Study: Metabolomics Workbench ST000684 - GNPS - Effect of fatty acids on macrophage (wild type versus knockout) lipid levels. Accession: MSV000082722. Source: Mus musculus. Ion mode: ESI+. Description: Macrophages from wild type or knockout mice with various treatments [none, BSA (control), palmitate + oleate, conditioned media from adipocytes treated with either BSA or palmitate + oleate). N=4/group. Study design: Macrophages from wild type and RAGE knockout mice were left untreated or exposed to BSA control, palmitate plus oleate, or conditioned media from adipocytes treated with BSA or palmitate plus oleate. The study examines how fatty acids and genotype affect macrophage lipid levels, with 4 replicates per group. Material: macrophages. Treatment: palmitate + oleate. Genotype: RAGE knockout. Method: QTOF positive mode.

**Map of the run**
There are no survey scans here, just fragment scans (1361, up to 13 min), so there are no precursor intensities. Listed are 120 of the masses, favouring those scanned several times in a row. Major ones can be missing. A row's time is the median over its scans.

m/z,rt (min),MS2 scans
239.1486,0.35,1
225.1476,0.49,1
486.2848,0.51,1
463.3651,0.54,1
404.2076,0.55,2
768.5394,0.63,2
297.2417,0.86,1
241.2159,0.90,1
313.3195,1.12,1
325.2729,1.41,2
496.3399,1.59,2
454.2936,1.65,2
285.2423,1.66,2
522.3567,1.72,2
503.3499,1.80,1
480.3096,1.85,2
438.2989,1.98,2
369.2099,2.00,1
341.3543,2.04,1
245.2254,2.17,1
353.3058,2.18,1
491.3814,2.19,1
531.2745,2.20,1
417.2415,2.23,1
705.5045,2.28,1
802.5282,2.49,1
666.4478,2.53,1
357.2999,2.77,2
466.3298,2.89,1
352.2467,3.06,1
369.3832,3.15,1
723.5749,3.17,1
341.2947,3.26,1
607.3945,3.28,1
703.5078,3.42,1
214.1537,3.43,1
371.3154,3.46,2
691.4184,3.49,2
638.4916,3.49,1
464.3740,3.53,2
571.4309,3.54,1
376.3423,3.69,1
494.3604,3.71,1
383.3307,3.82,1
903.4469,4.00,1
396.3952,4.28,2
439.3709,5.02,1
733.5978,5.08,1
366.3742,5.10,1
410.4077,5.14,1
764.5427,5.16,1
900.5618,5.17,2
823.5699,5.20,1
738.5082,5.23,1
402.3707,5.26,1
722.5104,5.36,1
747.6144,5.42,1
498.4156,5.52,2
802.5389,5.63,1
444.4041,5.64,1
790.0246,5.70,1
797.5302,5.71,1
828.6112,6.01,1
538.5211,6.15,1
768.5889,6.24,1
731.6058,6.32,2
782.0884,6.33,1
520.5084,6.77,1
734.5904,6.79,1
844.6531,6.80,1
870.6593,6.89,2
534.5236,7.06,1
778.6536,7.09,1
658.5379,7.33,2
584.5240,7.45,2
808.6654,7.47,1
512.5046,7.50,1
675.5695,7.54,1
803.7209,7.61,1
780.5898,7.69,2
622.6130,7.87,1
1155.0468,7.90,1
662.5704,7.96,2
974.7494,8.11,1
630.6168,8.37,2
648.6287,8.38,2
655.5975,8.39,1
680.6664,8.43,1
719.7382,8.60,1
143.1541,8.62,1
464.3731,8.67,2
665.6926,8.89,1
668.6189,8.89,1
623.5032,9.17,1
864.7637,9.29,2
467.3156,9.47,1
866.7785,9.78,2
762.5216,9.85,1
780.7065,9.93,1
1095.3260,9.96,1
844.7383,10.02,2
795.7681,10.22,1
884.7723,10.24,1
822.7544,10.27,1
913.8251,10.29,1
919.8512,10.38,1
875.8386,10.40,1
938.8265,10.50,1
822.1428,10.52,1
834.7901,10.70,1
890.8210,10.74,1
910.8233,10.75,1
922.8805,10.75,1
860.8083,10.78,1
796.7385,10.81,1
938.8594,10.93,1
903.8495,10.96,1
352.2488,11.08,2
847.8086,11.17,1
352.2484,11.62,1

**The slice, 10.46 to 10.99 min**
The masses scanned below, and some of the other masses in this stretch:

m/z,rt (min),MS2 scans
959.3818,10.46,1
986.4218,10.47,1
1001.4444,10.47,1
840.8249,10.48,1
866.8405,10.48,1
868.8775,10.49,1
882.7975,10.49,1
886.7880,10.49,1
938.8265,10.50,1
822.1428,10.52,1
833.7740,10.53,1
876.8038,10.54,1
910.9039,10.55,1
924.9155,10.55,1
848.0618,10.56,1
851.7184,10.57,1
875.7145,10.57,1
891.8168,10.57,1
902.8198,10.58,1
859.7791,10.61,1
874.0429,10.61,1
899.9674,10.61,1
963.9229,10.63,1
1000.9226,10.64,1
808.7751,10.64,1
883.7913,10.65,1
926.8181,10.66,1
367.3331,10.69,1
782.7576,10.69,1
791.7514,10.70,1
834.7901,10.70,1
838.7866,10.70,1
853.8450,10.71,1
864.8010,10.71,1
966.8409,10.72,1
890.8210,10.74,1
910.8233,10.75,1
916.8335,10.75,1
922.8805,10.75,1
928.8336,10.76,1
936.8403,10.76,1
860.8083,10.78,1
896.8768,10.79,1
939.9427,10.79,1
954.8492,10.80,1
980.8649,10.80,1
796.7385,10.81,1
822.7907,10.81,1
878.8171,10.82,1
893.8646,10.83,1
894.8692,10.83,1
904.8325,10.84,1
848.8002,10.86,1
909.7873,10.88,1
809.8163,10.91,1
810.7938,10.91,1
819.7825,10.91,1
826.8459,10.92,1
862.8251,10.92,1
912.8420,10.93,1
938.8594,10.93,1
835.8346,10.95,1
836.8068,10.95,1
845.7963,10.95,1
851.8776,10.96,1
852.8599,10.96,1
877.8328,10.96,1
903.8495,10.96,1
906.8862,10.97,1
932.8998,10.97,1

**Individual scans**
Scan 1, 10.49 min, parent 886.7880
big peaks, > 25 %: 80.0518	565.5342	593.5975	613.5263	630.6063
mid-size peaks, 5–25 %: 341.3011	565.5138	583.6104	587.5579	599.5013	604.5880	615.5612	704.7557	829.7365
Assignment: Composition C56H104NO6+; not identified further. A better scan would help confirm this.

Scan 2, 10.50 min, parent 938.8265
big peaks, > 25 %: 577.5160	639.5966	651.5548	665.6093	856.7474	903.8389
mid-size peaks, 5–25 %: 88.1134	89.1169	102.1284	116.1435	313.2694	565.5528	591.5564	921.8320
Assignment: Low-mass fragments fit 116.1435 C7H18N+, 102.1284 C6H16N+.

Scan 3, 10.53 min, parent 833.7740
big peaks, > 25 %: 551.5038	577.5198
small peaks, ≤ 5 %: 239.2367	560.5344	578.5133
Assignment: Tentative composition C53H102NO5+.

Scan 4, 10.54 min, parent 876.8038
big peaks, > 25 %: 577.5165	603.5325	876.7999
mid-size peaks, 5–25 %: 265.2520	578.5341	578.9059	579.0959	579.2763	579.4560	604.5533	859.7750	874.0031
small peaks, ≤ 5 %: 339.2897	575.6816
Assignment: Level 3: TG 52:2 | C55H102O6 | [M+NH4]+. Sum composition; the individual chains are not resolved.
Assigned peaks:
- 265.2520 C18H33O+
- 339.2897 C21H39O3+
- 577.5165 C37H69O4+
- 603.5325 C39H71O4+
- 604.5533 C35H74NO6+
- 859.7750 C55H103O6+ (loss of NH3)
- 876.7999 C55H106NO6+ (precursor)

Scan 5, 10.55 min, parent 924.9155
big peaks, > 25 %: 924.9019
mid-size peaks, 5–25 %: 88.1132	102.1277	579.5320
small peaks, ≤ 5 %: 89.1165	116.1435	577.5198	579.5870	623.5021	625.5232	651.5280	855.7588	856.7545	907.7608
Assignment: Low-mass fragments fit 116.1435 C7H18N+, 102.1277 C6H16N+.

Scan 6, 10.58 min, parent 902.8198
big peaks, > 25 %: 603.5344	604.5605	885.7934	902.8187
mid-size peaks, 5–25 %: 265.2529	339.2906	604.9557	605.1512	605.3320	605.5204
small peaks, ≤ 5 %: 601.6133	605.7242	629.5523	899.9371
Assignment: Level 3: TG 54:3 | C57H104O6 | [M+NH4]+. Sum composition; the individual chains are not resolved.
Assigned peaks:
- 265.2529 C18H33O+
- 339.2906 C21H39O3+
- 603.5344 C39H71O4+
- 629.5523 C41H73O4+
- 885.7934 C57H105O6+ (loss of NH3)
- 902.8187 C57H108NO6+ (precursor)

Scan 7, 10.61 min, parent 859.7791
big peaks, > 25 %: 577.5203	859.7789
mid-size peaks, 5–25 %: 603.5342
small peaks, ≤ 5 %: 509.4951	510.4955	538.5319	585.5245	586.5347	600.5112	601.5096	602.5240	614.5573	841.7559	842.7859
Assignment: Comes out with scan 4, and the two masses fit one molecule, C55H102O6, as [M+NH4]+ there and [M+H]+ here. The ion is then C55H103O6+.
Assigned peaks:
- 509.4951 C33H65O3+
- 577.5203 C37H69O4+
- 585.5245 C39H69O3+
- 603.5342 C39H71O4+
- 859.7789 C55H103O6+ (precursor)

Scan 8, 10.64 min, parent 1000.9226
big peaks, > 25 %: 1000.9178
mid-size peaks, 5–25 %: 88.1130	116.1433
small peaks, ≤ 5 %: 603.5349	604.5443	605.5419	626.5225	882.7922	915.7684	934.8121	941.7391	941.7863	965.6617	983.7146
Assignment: Low-mass fragments fit 116.1433 C7H18N+, 88.1130 C5H14N+.

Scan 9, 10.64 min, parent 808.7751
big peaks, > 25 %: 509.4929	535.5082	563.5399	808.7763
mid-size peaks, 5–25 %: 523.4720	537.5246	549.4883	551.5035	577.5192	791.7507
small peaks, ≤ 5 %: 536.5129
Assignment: Likely formula C51H98O5 ([M+NH4]+, ion C51H102NO5+).
Assigned peaks:
- 509.4929 C33H65O3+
- 523.4720 C33H63O4+
- 535.5082 C35H67O3+
- 537.5246 C35H69O3+
- 551.5035 C35H67O4+
- 563.5399 C37H71O3+
- 791.7507 C51H99O5+ (loss of NH3)
- 808.7763 C51H102NO5+ (precursor)

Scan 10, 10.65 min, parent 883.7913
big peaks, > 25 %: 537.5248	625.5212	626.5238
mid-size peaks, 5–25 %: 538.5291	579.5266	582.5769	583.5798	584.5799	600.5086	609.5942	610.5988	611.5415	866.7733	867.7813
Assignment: Tentative composition C57H104NO5+.

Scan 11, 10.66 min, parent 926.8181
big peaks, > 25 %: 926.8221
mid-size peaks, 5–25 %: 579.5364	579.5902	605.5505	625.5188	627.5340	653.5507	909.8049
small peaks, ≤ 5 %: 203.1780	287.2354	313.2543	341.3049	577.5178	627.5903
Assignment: Lipid: TG 56:5 (C59H104O6, [M+NH4]+).
Assigned peaks:
- 203.1780 C15H23+
- 287.2354 C20H31O+
- 313.2543 C22H33O+
- 341.3049 C21H41O3+
- 577.5178 C37H69O4+
- 579.5364 C37H71O4+
- 579.5902 C42H75+
- 605.5505 C39H73O4+
- 625.5188 C41H69O4+
- 627.5340 C41H71O4+
- 627.5903 C39H79O5+
- 653.5507 C43H73O4+
- 926.8221 C59H108NO6+ (precursor)

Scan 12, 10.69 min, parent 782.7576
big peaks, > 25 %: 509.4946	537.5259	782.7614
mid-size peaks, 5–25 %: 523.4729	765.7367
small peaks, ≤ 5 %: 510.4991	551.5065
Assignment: Likely formula C49H96O5 ([M+NH4]+, ion C49H100NO5+).
Assigned peaks:
- 509.4946 C33H65O3+
- 537.5259 C35H69O3+
- 765.7367 C49H97O5+ (loss of NH3)
- 782.7614 C49H100NO5+ (precursor)

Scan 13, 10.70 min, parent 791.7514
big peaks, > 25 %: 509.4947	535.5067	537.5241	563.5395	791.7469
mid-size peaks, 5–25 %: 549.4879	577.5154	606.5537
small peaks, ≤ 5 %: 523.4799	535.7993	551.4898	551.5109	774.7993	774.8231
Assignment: Comes out with scan 9, and together they fit one molecule, C51H98O5, as [M+NH4]+ there and [M+H]+ here. The ion is then C51H99O5+.
Assigned peaks:
- 509.4947 C33H65O3+
- 535.5067 C35H67O3+
- 537.5241 C35H69O3+
- 549.4879 C35H65O4+
- 563.5395 C37H71O3+
- 577.5154 C37H69O4+
- 791.7469 C51H99O5+ (precursor)

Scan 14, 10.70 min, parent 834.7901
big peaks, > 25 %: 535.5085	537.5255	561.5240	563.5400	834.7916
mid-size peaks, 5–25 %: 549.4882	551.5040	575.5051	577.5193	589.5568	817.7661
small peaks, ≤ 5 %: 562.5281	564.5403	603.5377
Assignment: Likely formula C53H100O5 ([M+NH4]+, ion C53H104NO5+). Likely class: Glycerolipids.
Assigned peaks:
- 535.5085 C35H67O3+
- 537.5255 C35H69O3+
- 549.4882 C35H65O4+
- 551.5040 C35H67O4+
- 561.5240 C37H69O3+
- 563.5400 C37H71O3+
- 577.5193 C37H69O4+
- 589.5568 C39H73O3+
- 817.7661 C53H101O5+ (loss of NH3)
- 834.7916 C53H104NO5+ (precursor)

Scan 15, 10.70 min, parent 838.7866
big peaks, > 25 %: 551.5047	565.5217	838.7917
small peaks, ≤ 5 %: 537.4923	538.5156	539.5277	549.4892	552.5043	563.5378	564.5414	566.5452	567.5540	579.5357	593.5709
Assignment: triacylglycerol; TG 49:0; C52H100O6; [M+NH4]+. Sum composition; the individual chains are not resolved.
Assigned peaks:
- 551.5047 C35H67O4+
- 565.5217 C36H69O4+
- 579.5357 C37H71O4+
- 838.7917 C52H104NO6+ (precursor)

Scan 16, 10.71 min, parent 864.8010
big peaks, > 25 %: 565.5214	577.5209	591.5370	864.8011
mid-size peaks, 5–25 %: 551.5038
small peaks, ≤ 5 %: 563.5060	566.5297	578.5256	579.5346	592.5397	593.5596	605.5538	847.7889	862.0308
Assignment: Lipid: TG 51:1 (C54H102O6, [M+NH4]+). Sum composition; the individual chains are not resolved.
Assigned peaks:
- 551.5038 C35H67O4+
- 563.5060 C36H67O4+
- 565.5214 C36H69O4+
- 577.5209 C37H69O4+
- 591.5370 C38H71O4+
- 864.8011 C54H106NO6+ (precursor)

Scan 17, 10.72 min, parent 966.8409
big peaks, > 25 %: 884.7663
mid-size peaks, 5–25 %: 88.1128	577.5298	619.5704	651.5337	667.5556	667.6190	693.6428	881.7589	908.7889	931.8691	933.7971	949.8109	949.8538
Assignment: Tentative composition C62H112NO6+. A better scan would help confirm this.
Assigned peaks:
- 619.5704 C43H73NO+•
- 651.5337 C43H71O4+
- 667.6190 C42H83O5+
- 881.7589 C57H101O6+ (loss of C5H11N)
- 884.7663 C56H102NO6+ (loss of C6H10)

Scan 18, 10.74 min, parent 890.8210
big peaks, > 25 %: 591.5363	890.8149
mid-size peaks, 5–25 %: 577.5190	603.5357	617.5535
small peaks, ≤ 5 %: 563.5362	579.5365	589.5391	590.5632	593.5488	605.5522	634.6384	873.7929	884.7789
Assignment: Lipid: TG 53:2 (C56H104O6, [M+NH4]+).
Assigned peaks:
- 577.5190 C37H69O4+
- 579.5365 C37H71O4+
- 589.5391 C35H73O6+
- 591.5363 C38H71O4+
- 603.5357 C39H71O4+
- 605.5522 C39H73O4+
- 617.5535 C40H73O4+
- 890.8149 C56H108NO6+ (precursor)

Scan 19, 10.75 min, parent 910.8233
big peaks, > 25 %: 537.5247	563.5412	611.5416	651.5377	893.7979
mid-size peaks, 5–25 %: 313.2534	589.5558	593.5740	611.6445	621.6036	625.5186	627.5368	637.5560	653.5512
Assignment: Tentative composition C59H108NO5+.
Assigned peaks:
- 313.2534 C22H33O+
- 537.5247 C35H69O3+
- 563.5412 C37H71O3+
- 589.5558 C39H73O3+
- 611.5416 C41H71O3+
- 625.5186 C41H69O4+
- 627.5368 C41H71O4+
- 637.5560 C43H73O3+
- 653.5512 C43H73O4+
- 893.7979 C59H105O5+ (loss of NH3)

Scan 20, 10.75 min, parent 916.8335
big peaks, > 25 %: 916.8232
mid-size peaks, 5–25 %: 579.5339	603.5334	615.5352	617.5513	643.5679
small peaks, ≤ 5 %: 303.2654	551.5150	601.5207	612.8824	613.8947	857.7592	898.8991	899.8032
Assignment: Lipid: TG 55:3 (C58H106O6, [M+NH4]+).
Assigned peaks:
- 579.5339 C37H71O4+
- 601.5207 C39H69O4+
- 603.5334 C39H71O4+
- 615.5352 C40H71O4+
- 617.5513 C40H73O4+
- 643.5679 C42H75O4+
- 857.7592 C55H101O6+ (loss of C3H9N)
- 899.8032 C58H107O6+ (loss of NH3)
- 916.8232 C58H110NO6+ (precursor)

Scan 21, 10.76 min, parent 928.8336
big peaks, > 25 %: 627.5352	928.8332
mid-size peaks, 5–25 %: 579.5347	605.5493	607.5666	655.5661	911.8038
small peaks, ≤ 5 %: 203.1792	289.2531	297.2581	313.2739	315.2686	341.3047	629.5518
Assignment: [M+NH4]+ of TG 56:4, C59H106O6 (rule-based lipid annotation). Sum composition; the individual chains are not resolved.
Assigned peaks:
- 203.1792 C15H23+
- 289.2531 C20H33O+
- 297.2581 C22H33+
- 313.2739 C19H37O3+
- 315.2686 C22H35O+
- 341.3047 C21H41O3+
- 579.5347 C37H71O4+
- 605.5493 C39H73O4+
- 607.5666 C39H75O4+
- 627.5352 C41H71O4+
- 629.5518 C41H73O4+
- 655.5661 C43H75O4+
- 911.8038 C59H107O6+ (loss of NH3)
- 928.8332 C59H110NO6+ (precursor)

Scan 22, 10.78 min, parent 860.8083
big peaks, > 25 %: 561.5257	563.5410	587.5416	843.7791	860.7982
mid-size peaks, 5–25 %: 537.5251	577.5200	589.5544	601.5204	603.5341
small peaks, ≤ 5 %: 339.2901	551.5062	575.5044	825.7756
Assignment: Likely formula C55H102O5 ([M+NH4]+, ion C55H106NO5+).
Assigned peaks:
- 537.5251 C35H69O3+
- 561.5257 C37H69O3+
- 563.5410 C37H71O3+
- 575.5044 C37H67O4+
- 577.5200 C37H69O4+
- 587.5416 C39H71O3+
- 589.5544 C39H73O3+
- 603.5341 C39H71O4+
- 843.7791 C55H103O5+ (loss of NH3)
- 860.7982 C55H106NO5+ (precursor)

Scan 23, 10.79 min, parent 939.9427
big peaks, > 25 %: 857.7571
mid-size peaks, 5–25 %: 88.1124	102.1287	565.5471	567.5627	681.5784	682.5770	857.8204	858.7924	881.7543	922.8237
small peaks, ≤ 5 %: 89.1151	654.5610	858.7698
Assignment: Low-mass fragments fit 102.1287 C6H16N+, 88.1124 C5H14N+.

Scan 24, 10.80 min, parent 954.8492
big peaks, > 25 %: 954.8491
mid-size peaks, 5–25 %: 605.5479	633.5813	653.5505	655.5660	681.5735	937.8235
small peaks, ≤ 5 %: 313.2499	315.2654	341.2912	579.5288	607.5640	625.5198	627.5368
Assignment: Composition C61H112NO6+; not identified further. Likely class: Glycerolipids.
Assigned peaks:
- 605.5479 C39H73O4+
- 607.5640 C39H75O4+
- 625.5198 C41H69O4+
- 627.5368 C41H71O4+
- 633.5813 C41H77O4+
- 653.5505 C43H73O4+
- 655.5660 C43H75O4+
- 681.5735 C44H75NO4+•
- 937.8235 C61H109O6+ (loss of NH3)
- 954.8491 C61H112NO6+ (precursor)

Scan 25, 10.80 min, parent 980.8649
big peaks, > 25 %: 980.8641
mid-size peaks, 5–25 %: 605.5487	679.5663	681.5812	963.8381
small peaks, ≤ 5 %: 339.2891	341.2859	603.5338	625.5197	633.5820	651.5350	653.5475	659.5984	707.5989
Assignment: Level 3: TG 60:6 | C63H110O6 | [M+NH4]+. Only the total of carbons and double bonds is known.
Assigned peaks:
- 339.2891 C21H39O3+
- 341.2859 C24H37O+
- 603.5338 C39H71O4+
- 605.5487 C39H73O4+
- 625.5197 C41H69O4+
- 633.5820 C41H77O4+
- 651.5350 C43H71O4+
- 653.5475 C43H73O4+
- 659.5984 C43H79O4+
- 679.5663 C45H75O4+
- 681.5812 C45H77O4+
- 707.5989 C47H79O4+
- 963.8381 C63H111O6+ (loss of NH3)
- 980.8641 C63H114NO6+ (precursor)

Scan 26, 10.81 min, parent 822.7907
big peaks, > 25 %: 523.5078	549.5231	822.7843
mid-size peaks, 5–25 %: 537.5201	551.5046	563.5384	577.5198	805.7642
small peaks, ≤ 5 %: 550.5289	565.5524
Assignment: Tentative composition C52H104NO5+.
Assigned peaks:
- 523.5078 C34H67O3+
- 549.5231 C36H69O3+
- 551.5046 C35H67O4+
- 563.5384 C37H71O3+
- 805.7642 C52H101O5+ (loss of NH3)
- 822.7843 C52H104NO5+ (precursor)

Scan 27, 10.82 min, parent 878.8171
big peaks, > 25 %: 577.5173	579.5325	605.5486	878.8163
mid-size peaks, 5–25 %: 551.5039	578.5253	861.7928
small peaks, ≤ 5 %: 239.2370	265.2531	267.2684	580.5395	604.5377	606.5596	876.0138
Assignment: [M+NH4]+ of TG 52:1, C55H104O6 (rule-based lipid annotation).
Assigned peaks:
- 551.5039 C35H67O4+
- 577.5173 C37H69O4+
- 579.5325 C37H71O4+
- 605.5486 C39H73O4+
- 861.7928 C55H105O6+ (loss of NH3)
- 878.8163 C55H108NO6+ (precursor)

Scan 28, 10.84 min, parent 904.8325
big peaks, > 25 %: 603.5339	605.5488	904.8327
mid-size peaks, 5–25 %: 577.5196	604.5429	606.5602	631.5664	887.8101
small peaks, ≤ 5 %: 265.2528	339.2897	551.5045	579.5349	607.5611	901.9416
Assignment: [M+NH4]+ of TG 54:2, C57H106O6 (rule-based lipid annotation). Sum composition; the individual chains are not resolved.
Assigned peaks:
- 577.5196 C37H69O4+
- 603.5339 C39H71O4+
- 605.5488 C39H73O4+
- 631.5664 C41H75O4+
- 887.8101 C57H107O6+ (loss of NH3)
- 904.8327 C57H110NO6+ (precursor)

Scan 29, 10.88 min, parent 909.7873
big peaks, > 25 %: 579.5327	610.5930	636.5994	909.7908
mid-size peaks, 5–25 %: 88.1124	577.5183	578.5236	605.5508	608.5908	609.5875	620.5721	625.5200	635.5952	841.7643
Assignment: Elutes with scan 28, and the two masses fit one molecule, C57H106O6, as [M+NH4]+ there and [M+Na]+ here. That would make the ion C57H106NaO6+.
Assigned peaks:
- 608.5908 C43H76O+•
- 625.5200 C39H70NaO4+
- 909.7908 C57H106NaO6+ (precursor)

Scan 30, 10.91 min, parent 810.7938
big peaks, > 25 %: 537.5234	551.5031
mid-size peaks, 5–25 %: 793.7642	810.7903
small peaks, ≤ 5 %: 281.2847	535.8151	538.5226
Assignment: Tentative composition C51H104NO5+.
Assigned peaks:
- 537.5234 C35H69O3+
- 538.5226 C34H68NO3+
- 793.7642 C51H101O5+ (loss of NH3)
- 810.7903 C51H104NO5+ (precursor)

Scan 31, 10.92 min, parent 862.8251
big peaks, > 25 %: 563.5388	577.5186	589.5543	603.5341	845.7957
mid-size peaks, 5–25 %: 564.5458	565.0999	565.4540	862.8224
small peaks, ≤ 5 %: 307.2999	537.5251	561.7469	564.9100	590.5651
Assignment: Tentative composition C55H108NO5+.
Assigned peaks:
- 563.5388 C37H71O3+
- 577.5186 C37H69O4+
- 589.5543 C39H73O3+
- 845.7957 C55H105O5+ (loss of NH3)
- 862.8224 C55H108NO5+ (precursor)

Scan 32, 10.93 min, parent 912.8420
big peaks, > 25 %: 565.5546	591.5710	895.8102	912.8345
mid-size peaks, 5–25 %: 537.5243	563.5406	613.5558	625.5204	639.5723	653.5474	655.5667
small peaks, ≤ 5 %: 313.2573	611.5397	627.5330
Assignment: Likely formula C59H106O5 ([M+NH4]+, ion C59H110NO5+).
Assigned peaks:
- 537.5243 C35H69O3+
- 563.5406 C37H71O3+
- 565.5546 C37H73O3+
- 591.5710 C39H75O3+
- 611.5397 C41H71O3+
- 613.5558 C41H73O3+
- 627.5330 C41H71O4+
- 639.5723 C43H75O3+
- 655.5667 C43H75O4+
- 895.8102 C59H107O5+ (loss of NH3)
- 912.8345 C59H110NO5+ (precursor)

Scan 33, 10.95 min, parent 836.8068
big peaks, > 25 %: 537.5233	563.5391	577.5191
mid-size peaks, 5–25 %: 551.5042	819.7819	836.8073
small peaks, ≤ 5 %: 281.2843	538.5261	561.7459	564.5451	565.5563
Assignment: Tentative composition C53H106NO5+.
Assigned peaks:
- 537.5233 C35H69O3+
- 551.5042 C35H67O4+
- 563.5391 C37H71O3+
- 819.7819 C53H103O5+ (loss of NH3)
- 836.8073 C53H106NO5+ (precursor)

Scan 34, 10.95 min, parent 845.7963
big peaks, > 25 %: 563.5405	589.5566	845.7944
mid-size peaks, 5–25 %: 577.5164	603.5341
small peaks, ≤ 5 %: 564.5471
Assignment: Tentative composition C55H105O5+.
Assigned peaks:
- 563.5405 C37H71O3+
- 577.5164 C37H69O4+
- 589.5566 C39H73O3+
- 603.5341 C39H71O4+
- 845.7944 C55H105O5+ (precursor)

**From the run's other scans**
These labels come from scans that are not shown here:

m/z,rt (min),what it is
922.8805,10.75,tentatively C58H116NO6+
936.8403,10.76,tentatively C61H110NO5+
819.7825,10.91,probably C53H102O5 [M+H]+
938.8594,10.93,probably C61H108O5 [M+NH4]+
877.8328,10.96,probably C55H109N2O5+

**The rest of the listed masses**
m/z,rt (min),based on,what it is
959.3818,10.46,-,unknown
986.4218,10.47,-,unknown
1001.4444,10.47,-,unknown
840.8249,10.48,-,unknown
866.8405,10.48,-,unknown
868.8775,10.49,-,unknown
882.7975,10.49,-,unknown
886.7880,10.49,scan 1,probably C56H104NO6+
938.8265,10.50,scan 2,unknown
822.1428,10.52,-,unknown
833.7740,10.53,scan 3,perhaps an isotope peak of C53H102NO5+
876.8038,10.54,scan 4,"TG 52:2, C55H102O6 [M+NH4]+"
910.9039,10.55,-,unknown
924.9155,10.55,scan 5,unknown
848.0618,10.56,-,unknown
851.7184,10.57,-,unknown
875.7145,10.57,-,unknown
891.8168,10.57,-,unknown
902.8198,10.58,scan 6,"TG 54:3, C57H104O6 [M+NH4]+"
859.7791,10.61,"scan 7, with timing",probably [M+H]+ of the molecule that gives 876.8038 (TG 52:2)
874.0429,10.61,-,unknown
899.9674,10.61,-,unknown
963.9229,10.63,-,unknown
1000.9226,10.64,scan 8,unknown
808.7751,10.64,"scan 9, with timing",probably [M+NH4]+ of the molecule that gives 791.7514 (C51H98O5)
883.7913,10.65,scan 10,perhaps an isotope peak of C57H104NO5+
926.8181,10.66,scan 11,"TG 56:5, C59H104O6 [M+NH4]+"
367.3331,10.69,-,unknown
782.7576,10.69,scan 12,probably C49H96O5 [M+NH4]+
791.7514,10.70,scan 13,probably C51H98O5 [M+H]+
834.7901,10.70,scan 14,probably C53H100O5 [M+NH4]+
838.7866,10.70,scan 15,"TG 49:0, C52H100O6 [M+NH4]+"
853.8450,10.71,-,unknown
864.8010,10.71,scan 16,"TG 51:1, C54H102O6 [M+NH4]+"
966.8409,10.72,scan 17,tentatively C62H112NO6+
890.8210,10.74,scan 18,"TG 53:2, C56H104O6 [M+NH4]+"
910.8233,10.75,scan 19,tentatively C59H108NO5+
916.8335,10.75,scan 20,"TG 55:3, C58H106O6 [M+NH4]+"
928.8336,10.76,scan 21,"TG 56:4, C59H106O6 [M+NH4]+"
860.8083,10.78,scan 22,probably C55H102O5 [M+NH4]+
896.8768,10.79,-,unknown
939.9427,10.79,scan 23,unknown
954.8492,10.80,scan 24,C61H112NO6+
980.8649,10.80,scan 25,"TG 60:6, C63H110O6 [M+NH4]+"
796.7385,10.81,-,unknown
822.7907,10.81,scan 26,tentatively C52H104NO5+
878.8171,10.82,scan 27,"TG 52:1, C55H104O6 [M+NH4]+"
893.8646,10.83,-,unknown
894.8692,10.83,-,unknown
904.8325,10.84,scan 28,"TG 54:2, C57H106O6 [M+NH4]+"
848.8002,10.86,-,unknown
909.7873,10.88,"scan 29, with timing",probably [M+Na]+ of the molecule that gives 904.8325 (TG 54:2)
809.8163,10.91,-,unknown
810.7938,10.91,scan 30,tentatively C51H104NO5+
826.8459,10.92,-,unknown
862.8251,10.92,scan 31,tentatively C55H108NO5+
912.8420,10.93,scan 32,probably C59H106O5 [M+NH4]+
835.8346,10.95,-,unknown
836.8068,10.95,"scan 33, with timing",probably [M+NH4]+ of the molecule that gives 819.7825 (C53H102O5)
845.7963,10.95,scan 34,tentatively C55H105O5+
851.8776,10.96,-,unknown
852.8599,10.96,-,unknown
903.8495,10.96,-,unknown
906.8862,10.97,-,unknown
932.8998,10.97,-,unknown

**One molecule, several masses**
- At 10.54 min, 2 masses probably come from one molecule, TG 52:2 (C55H102O6): 876.8038 [M+NH4]+ and 859.7791 [M+H]+.
- At 10.70 min, 2 masses probably come from one molecule, C51H98O5: 791.7514 [M+H]+ and 808.7751 [M+NH4]+.
- At 10.84 min, 2 masses probably come from one molecule, TG 54:2 (C57H106O6): 904.8325 [M+NH4]+ and 909.7873 [M+Na]+.
- At 10.91 min, 2 masses probably come from one molecule, C53H102O5: 819.7825 [M+H]+ and 836.8068 [M+NH4]+.